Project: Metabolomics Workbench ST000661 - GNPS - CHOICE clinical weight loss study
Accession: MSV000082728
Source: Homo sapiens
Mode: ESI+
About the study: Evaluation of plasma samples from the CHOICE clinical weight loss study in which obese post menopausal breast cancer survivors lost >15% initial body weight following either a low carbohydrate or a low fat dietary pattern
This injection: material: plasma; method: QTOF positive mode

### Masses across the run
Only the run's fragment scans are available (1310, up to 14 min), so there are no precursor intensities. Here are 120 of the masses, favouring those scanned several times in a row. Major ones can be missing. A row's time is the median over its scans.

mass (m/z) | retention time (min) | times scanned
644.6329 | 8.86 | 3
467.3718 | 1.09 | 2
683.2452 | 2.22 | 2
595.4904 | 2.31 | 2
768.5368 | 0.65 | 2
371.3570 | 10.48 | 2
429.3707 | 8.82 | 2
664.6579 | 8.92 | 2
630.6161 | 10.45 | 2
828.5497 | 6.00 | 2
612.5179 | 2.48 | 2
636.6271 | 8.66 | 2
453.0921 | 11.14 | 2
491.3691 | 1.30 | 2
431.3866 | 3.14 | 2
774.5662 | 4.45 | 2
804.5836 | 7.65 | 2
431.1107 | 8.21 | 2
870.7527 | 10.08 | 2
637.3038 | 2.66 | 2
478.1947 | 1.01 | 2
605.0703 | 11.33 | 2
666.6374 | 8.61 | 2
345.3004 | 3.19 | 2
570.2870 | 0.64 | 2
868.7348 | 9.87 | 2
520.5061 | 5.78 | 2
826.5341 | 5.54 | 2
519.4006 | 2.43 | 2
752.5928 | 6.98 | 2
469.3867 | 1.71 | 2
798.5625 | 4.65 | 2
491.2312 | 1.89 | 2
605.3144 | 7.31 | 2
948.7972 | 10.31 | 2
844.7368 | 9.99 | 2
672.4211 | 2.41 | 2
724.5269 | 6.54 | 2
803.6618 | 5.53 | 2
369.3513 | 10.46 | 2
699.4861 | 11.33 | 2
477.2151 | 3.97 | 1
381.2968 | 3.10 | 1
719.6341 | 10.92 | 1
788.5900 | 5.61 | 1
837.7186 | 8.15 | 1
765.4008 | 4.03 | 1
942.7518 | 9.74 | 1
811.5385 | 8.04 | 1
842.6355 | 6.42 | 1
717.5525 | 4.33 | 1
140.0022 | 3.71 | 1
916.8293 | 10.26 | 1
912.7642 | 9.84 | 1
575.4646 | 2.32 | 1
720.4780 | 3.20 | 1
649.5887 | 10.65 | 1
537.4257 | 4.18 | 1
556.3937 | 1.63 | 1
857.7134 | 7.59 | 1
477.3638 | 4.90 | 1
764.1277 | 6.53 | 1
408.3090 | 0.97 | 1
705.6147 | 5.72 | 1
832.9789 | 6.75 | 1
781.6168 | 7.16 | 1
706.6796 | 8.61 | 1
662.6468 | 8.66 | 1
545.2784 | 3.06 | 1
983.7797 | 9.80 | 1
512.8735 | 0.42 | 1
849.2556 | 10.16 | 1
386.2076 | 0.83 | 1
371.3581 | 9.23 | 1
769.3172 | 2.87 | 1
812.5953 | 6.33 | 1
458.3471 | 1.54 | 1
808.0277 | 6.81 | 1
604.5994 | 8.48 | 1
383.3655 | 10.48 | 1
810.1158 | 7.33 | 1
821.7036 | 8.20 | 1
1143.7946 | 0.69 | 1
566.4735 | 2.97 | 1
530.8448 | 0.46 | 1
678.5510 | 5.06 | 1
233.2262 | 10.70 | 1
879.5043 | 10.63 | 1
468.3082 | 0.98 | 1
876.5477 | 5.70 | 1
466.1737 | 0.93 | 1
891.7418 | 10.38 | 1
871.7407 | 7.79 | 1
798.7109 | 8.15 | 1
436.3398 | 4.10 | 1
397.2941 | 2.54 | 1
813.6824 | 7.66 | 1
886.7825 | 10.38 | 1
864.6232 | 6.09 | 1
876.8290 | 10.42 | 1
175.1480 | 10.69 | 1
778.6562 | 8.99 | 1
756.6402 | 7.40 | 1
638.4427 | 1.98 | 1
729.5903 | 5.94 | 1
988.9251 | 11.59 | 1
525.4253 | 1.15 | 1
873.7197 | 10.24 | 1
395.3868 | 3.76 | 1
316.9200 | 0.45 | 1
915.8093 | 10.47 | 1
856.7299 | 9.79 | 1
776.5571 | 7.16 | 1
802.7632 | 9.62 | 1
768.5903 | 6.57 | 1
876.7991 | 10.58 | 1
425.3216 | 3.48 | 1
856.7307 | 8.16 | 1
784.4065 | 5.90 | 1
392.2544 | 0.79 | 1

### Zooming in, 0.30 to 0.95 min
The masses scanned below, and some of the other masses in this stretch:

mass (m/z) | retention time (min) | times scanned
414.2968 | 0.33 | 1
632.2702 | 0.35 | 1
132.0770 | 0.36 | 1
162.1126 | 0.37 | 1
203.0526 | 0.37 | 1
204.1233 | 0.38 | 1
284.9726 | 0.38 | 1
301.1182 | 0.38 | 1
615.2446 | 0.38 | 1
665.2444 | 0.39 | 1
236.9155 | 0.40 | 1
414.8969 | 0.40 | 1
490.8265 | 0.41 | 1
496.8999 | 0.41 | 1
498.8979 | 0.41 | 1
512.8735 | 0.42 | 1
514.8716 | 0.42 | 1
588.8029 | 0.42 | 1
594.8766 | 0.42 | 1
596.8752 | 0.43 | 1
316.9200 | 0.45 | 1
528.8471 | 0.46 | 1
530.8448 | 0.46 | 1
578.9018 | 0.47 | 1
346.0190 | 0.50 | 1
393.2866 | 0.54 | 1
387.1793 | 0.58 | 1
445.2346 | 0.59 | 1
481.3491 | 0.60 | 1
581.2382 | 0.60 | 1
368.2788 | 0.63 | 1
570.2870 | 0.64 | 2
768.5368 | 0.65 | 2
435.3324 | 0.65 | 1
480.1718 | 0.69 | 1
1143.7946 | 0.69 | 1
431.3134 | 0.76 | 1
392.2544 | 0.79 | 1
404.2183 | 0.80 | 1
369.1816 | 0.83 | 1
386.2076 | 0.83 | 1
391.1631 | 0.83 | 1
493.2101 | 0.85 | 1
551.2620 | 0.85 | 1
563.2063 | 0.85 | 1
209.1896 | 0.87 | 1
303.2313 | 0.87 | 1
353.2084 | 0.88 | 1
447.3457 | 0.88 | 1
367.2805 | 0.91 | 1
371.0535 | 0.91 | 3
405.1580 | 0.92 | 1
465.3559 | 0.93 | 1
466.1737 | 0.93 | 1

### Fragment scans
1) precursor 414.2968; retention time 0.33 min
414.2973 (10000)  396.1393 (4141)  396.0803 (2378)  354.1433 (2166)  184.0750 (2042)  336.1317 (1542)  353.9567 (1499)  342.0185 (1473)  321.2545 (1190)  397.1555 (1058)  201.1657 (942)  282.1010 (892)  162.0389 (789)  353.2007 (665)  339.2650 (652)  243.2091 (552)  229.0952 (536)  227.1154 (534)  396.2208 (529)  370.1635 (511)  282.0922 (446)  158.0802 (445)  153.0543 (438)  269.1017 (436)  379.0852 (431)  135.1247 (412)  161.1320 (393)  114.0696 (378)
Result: Losses from the precursor: C2H5NO2 to 339.2650. Small ions: 161.1320 C12H17+.

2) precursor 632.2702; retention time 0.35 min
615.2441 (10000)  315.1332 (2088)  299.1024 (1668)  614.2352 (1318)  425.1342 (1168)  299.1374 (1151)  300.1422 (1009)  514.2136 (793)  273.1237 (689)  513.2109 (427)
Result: Best ion formula, uncertain: C33H38N5O8+. Another ion of the same compound would help confirm this.
Assigned peaks: 273.1237: C15H17N2O3+; 299.1024: C16H15N2O4+; 300.1422: C12H20N4O5+•; 425.1342: C22H21N2O7+; 614.2352: C33H34N4O8+•; 615.2441: C33H35N4O8+ loss of NH3

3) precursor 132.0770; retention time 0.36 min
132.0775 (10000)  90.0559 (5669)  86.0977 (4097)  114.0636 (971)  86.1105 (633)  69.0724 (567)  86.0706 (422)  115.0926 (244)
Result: Best ion formula, uncertain: C4H10N3O2+. Another ion of the same compound would help confirm this.

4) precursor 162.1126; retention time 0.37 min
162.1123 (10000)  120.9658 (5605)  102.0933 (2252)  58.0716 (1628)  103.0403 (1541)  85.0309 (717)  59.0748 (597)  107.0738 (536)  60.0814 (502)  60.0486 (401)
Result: The ion is C7H16NO3+. This scan alone may not settle the call.

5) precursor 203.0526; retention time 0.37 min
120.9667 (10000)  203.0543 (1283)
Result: Best ion formula, uncertain: C7H8N4NaO2+. Another ion of the same compound would help confirm this. Much of the strong signal is not assigned to this ion.

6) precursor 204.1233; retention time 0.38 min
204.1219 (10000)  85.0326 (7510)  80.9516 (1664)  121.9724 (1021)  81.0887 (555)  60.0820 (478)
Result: Best ion formula, uncertain: C9H18NO4+. This scan alone may not settle the call.

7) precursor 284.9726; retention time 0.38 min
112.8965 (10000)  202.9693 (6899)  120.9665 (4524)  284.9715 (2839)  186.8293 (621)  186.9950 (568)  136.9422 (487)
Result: Reads as inorganic or metal-containing ion.

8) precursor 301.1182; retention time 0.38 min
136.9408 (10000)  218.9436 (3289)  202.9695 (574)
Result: Best ion formula, uncertain: C16H17N2O4+. May be an in-source fragment. Much of the strong signal is not assigned to this ion.

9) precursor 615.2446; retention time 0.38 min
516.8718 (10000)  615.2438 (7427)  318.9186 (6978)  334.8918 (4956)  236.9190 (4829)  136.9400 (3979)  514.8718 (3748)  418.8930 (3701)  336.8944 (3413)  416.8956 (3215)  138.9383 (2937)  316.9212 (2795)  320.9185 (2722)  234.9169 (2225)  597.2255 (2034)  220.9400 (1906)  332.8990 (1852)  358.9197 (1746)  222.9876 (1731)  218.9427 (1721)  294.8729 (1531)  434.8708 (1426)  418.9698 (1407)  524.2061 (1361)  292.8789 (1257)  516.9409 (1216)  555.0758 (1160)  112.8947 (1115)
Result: Best ion formula, uncertain: C33H35N4O8+. This scan alone may not settle the call. Much of the strong signal is not assigned to this ion.

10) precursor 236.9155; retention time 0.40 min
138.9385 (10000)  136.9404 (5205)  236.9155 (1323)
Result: Reads as inorganic or metal-containing ion.

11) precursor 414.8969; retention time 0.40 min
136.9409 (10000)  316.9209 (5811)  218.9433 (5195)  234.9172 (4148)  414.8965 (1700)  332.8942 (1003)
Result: Reads as inorganic or metal-containing ion.

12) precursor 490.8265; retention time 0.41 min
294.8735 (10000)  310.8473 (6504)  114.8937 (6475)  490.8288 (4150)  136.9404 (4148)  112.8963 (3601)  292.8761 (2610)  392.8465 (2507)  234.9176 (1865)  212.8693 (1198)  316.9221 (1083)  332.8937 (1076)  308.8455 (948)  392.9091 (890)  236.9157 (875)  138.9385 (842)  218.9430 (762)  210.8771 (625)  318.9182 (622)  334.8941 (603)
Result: Reads as inorganic or metal-containing ion.

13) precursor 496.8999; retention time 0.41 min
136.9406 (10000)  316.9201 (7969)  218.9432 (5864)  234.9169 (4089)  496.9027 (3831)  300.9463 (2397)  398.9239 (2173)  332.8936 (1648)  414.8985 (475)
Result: Reads as inorganic or metal-containing ion.

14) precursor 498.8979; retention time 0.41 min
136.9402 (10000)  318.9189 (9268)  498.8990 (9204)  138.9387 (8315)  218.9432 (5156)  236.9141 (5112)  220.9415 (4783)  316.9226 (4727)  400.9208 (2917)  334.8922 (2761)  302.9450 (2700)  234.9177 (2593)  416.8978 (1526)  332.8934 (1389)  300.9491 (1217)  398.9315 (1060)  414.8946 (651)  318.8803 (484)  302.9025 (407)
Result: Reads as salt cluster ion.

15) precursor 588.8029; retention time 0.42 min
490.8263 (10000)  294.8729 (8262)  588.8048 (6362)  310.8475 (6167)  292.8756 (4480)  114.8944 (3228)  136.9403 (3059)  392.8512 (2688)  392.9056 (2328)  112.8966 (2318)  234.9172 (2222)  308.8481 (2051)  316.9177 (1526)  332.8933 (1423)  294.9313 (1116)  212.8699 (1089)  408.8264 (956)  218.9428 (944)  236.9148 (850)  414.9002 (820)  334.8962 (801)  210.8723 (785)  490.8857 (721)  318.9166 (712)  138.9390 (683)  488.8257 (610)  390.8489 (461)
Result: Reads as inorganic or metal-containing ion.

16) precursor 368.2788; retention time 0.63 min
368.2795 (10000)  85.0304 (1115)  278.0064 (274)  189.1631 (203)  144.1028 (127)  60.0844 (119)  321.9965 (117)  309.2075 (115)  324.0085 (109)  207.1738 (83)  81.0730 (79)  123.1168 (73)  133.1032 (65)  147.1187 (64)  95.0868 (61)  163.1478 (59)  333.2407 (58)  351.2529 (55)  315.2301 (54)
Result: The ion is C21H38NO4+. This scan alone may not settle the call.

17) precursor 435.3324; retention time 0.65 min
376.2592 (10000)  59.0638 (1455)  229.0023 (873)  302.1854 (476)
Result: Tentative formulas, best first: C24H43N4O3+ 0.15. Losses from the precursor: C3H9N to 376.2592.

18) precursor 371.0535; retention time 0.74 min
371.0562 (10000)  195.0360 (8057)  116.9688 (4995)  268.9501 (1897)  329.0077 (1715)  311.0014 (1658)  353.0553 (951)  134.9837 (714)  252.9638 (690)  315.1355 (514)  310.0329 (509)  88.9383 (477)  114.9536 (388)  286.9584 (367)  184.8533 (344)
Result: Reads as metal adduct ion.

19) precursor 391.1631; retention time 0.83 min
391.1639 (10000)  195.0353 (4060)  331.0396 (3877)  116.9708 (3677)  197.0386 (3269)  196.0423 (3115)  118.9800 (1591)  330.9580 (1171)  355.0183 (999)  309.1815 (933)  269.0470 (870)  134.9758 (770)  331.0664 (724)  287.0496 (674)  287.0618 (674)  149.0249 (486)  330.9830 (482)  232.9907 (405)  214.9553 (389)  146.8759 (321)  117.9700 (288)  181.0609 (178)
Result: Best ion formula, uncertain: C21H24N2NaO4+. Another ion of the same compound would help confirm this.

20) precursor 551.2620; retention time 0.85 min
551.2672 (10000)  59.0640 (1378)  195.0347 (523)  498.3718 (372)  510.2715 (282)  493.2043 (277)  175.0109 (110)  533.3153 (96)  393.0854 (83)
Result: Best ion formula, uncertain: C24H45N2O8P2+. Another ion of the same compound would help confirm this.

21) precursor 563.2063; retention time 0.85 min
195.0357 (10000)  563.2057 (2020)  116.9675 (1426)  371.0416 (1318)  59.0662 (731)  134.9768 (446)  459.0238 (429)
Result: No annotation.

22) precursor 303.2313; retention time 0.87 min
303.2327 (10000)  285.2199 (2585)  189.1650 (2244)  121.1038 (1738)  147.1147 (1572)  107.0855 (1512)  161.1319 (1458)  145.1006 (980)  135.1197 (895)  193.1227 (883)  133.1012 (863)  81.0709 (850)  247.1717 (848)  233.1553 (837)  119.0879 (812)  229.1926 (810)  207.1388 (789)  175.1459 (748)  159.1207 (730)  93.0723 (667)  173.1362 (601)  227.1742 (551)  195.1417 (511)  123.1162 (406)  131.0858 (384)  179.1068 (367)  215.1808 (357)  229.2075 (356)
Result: The ion is C20H31O2+.

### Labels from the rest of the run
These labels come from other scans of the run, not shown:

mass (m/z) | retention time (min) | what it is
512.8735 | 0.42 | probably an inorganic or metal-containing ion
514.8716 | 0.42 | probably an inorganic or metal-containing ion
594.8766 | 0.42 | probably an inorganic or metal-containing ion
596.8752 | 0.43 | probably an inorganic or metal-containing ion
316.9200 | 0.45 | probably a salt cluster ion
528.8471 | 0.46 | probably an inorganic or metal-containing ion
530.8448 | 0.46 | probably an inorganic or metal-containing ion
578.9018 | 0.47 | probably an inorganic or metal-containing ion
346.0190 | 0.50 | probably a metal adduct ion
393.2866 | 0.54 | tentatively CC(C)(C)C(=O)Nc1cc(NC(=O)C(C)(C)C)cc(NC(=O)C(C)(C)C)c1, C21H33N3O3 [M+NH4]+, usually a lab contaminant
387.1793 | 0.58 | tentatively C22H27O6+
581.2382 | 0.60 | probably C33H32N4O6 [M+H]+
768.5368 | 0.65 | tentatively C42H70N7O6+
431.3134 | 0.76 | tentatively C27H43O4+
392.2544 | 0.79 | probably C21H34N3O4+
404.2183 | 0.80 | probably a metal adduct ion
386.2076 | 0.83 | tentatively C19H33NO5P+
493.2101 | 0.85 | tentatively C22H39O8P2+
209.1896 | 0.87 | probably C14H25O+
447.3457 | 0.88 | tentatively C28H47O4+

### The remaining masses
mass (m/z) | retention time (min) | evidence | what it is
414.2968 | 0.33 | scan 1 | unknown
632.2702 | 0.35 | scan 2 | tentatively C33H38N5O8+
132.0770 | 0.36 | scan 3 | tentatively C4H10N3O2+
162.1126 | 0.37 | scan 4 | probably C7H16NO3+
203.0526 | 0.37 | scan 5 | tentatively C7H8N4NaO2+ (the spectrum may be mixed)
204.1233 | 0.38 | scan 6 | tentatively C9H18NO4+
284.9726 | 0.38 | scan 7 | probably an inorganic or metal-containing ion
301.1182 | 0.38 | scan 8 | tentatively C16H17N2O4+ (the spectrum may be mixed)
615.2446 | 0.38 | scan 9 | tentatively C33H35N4O8+ (the spectrum may be mixed)
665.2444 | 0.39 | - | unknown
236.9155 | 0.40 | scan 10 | probably an inorganic or metal-containing ion
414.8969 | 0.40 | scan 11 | probably an inorganic or metal-containing ion
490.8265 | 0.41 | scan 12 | probably an inorganic or metal-containing ion
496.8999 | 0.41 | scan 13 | probably an inorganic or metal-containing ion
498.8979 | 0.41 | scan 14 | probably a salt cluster ion
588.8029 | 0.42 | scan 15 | probably an inorganic or metal-containing ion
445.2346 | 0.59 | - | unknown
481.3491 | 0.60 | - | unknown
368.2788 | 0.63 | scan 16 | probably C21H38NO4+
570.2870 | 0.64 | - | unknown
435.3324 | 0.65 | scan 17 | unknown
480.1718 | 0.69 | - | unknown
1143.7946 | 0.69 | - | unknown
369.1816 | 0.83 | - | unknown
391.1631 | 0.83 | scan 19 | tentatively C21H24N2NaO4+
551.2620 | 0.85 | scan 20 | tentatively C24H45N2O8P2+
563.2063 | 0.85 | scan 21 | unknown
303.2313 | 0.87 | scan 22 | probably C20H31O2+
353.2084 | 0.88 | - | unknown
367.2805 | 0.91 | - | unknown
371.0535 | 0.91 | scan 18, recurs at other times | probably a metal adduct ion (perhaps background, or a peak's tail)
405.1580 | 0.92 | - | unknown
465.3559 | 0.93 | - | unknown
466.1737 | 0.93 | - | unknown